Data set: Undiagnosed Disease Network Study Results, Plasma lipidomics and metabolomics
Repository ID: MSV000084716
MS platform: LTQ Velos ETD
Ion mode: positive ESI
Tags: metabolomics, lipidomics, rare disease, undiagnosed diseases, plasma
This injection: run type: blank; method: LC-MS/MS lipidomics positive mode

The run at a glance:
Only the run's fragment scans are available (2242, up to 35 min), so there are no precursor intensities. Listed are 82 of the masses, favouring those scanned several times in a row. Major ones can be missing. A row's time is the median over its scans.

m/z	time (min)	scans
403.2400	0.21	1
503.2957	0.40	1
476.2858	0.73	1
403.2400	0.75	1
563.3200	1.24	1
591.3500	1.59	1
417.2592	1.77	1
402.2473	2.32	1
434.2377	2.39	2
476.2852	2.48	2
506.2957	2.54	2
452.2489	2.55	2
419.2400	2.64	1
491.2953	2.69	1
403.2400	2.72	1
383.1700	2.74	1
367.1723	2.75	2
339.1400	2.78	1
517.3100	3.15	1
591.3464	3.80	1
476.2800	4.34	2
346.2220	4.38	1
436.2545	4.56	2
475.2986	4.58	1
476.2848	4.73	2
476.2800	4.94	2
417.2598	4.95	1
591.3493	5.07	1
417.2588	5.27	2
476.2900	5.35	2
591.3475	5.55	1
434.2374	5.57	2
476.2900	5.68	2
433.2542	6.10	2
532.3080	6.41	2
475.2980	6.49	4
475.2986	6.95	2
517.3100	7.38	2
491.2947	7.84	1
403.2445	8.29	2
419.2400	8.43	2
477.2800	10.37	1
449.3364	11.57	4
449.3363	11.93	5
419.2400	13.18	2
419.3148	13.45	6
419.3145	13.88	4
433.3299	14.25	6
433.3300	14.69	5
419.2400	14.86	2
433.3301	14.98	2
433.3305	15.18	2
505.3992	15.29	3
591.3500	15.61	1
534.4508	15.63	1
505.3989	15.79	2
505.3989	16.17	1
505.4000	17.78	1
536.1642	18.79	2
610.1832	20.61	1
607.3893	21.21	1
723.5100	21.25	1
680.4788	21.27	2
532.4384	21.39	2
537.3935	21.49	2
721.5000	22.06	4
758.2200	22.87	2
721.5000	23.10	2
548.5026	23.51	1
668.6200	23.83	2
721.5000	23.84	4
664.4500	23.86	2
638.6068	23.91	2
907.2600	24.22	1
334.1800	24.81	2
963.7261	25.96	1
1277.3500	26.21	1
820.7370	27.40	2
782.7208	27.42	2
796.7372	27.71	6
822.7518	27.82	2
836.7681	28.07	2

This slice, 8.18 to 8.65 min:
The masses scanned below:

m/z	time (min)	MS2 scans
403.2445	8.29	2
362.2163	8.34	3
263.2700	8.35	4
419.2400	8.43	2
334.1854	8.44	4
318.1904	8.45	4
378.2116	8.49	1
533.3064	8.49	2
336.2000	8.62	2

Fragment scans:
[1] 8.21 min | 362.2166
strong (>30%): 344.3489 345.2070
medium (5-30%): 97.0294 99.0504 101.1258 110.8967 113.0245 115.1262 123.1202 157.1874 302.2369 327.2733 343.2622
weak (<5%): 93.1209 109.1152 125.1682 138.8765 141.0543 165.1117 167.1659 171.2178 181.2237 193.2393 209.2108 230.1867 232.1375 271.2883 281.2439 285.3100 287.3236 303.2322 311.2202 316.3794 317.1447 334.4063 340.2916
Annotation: Ion formula C17H32NO7+; adduct and structure open. This scan alone may not settle the call.

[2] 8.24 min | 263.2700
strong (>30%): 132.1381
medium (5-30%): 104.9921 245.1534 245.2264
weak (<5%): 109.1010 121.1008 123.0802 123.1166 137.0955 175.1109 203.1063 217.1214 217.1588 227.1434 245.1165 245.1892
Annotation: Best ion formula, uncertain: C14H35N2O2+. Confidence 0.74.
Peak assignments:
  132.1381 C7H18NO+

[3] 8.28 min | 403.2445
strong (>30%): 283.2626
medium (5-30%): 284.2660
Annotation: Best ion formula, uncertain: C19H35N2O7+. This ion alone may not settle the call. Confidence 0.52.
Peak assignments:
  283.2626 C18H35O2+

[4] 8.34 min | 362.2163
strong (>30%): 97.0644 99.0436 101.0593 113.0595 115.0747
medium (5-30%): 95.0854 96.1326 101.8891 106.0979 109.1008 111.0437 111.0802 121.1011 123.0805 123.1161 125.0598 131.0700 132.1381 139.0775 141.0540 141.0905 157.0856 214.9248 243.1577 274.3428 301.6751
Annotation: Likely formula C17H28O7 ([M+NH4]+, ion C17H32NO7+). Confidence 0.79.
Peak assignments:
  95.0854 C7H11+
  97.0644 C6H9O+
  99.0436 C5H7O2+
  101.0593 C5H9O2+
  109.1008 C8H13+
  111.0437 C6H7O2+
  111.0802 C7H11O+
  113.0595 C6H9O2+
  115.0747 C6H11O2+
  121.1011 C9H13+
  123.0805 C8H11O+
  123.1161 C9H15+
  125.0598 C7H9O2+
  131.0700 C6H11O3+
  141.0540 C7H9O3+
  141.0905 C8H13O2+
  157.0856 C8H13O3+

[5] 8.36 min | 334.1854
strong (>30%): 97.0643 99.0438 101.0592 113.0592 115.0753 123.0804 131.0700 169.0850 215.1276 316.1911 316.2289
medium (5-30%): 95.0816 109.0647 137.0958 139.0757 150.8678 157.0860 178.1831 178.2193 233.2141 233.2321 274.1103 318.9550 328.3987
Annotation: Best ion formula, uncertain: C15H28NO7+. The call may need more than this one scan. Confidence 0.82.
Peak assignments:
  97.0643 C6H9O+
  99.0438 C5H7O2+
  101.0592 C5H9O2+
  109.0647 C7H9O+
  113.0592 C6H9O2+
  115.0753 C6H11O2+
  123.0804 C8H11O+
  131.0700 C6H11O3+
  137.0958 C9H13O+
  139.0757 C8H11O2+
  157.0860 C8H13O3+
  169.0850 C9H13O3+
  215.1276 C11H19O4+

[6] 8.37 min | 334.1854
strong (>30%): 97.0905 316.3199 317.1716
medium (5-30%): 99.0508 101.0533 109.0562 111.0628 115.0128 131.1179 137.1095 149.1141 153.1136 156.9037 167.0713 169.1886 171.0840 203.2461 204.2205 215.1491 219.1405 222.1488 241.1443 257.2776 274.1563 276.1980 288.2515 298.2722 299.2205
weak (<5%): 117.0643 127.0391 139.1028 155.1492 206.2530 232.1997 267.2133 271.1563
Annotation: Low-mass fragments fit 153.1136 C7H13N4+, 131.1179 C6H15N2O+.

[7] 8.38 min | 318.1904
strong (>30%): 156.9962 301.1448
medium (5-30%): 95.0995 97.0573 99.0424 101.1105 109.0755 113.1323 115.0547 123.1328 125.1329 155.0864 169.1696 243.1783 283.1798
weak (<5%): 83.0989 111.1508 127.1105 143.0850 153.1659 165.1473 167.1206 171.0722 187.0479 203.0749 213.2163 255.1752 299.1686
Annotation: Ion formula C15H28NO6+; adduct and structure open. This scan alone may not settle the call. Much of the strong signal is not assigned to this ion.

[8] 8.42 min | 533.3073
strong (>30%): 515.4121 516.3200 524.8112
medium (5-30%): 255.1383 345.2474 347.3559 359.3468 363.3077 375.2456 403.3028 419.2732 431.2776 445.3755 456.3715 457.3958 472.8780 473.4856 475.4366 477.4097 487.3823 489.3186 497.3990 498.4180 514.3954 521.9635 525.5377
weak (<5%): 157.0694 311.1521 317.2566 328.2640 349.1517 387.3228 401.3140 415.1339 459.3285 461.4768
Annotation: Best ion formula, uncertain: C28H46NaO8+. This scan alone may not settle the call.

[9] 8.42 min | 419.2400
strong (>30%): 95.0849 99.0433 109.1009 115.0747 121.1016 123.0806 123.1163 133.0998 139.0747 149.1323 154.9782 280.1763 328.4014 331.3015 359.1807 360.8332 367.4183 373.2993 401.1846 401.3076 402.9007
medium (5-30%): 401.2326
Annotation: Best ion formula, uncertain: C22H36NaO6+. This scan alone may not settle the call.

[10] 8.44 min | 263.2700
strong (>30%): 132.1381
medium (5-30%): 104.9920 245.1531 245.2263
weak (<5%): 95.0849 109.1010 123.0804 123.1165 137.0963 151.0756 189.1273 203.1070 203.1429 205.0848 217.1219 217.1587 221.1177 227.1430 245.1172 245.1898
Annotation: Best ion formula, uncertain: C14H35N2O2+. Confidence 0.74.
Peak assignments:
  132.1381 C7H18NO+

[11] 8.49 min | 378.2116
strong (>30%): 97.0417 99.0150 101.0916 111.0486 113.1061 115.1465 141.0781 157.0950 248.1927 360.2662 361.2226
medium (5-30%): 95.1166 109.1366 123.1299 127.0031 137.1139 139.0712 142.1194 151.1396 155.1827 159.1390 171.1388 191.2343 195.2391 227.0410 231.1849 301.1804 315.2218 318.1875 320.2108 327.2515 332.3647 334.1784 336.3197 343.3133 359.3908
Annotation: Best ion formula, uncertain: C17H32NO8+. This scan alone may not settle the call.

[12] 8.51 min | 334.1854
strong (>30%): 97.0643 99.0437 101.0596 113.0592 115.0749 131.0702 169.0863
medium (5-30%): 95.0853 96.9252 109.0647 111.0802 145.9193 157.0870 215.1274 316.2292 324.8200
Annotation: Best ion formula, uncertain: C15H28NO7+. The call may need more than this one scan. Confidence 0.82.
Peak assignments:
  95.0853 C7H11+
  97.0643 C6H9O+
  99.0437 C5H7O2+
  101.0596 C5H9O2+
  109.0647 C7H9O+
  111.0802 C7H11O+
  113.0592 C6H9O2+
  115.0749 C6H11O2+
  131.0702 C6H11O3+
  169.0863 C9H13O3+
  215.1274 C11H19O4+

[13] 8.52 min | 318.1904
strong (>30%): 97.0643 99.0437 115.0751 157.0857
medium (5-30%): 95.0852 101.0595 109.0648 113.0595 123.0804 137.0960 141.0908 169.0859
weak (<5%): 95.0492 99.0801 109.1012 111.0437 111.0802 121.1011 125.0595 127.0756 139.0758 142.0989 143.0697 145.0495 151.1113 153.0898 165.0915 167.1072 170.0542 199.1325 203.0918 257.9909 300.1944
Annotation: Likely formula C15H24O6 ([M+NH4]+, ion C15H28NO6+). Confidence 0.87.
Possible structures for C15H24O6 [M+NH4]+ (probability):
  CC=COC1C(C2COC(C)(C)O2)OC2OC(C)(C)OC21: 0.11
  none of these: 0.89
Peak assignments:
  95.0852 C7H11+
  97.0643 C6H9O+
  99.0437 C5H7O2+
  101.0595 C5H9O2+
  109.0648 C7H9O+
  109.1012 C8H13+
  111.0437 C6H7O2+
  113.0595 C6H9O2+
  115.0751 C6H11O2+
  123.0804 C8H11O+
  125.0595 C7H9O2+
  137.0960 C9H13O+
  141.0908 C8H13O2+
  145.0495 C6H9O4+
  157.0857 C8H13O3+
  169.0859 C9H13O3+

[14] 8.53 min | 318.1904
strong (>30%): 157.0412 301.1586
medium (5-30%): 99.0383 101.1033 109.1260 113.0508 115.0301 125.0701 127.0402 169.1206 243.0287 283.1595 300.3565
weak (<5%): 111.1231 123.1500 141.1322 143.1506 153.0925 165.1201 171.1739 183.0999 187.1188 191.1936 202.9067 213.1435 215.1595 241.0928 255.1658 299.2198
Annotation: Best ion formula, uncertain: C15H28NO6+. This scan alone may not settle the call. Much of the strong signal is not assigned to this ion.

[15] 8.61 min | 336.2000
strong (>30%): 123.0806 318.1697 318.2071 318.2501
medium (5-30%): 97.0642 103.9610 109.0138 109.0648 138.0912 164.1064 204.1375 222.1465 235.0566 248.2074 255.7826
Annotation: Low-mass fragments fit 164.1064 C10H14NO+, 138.0912 C8H12NO+, 123.0806 C8H11O+, 109.0648 C7H9O+, 97.0642 C6H9O+.

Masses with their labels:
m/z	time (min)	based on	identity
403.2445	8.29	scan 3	tentatively C19H35N2O7+
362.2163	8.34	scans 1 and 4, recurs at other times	probably C17H28O7 [M+NH4]+ (perhaps background, or a peak's tail)
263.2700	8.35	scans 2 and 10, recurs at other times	tentatively C14H35N2O2+ (perhaps background, or a peak's tail)
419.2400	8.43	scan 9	tentatively C22H36NaO6+
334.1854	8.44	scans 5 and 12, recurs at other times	tentatively C15H28NO7+ (perhaps background, or a peak's tail)
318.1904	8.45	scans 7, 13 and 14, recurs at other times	probably C15H24O6 [M+NH4]+ (perhaps background, or a peak's tail)
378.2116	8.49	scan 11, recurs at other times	tentatively C17H32NO8+ (perhaps background, or a peak's tail)
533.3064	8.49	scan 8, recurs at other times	tentatively C28H46NaO8+ (perhaps background, or a peak's tail)
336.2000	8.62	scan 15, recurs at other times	unknown (perhaps background, or a peak's tail)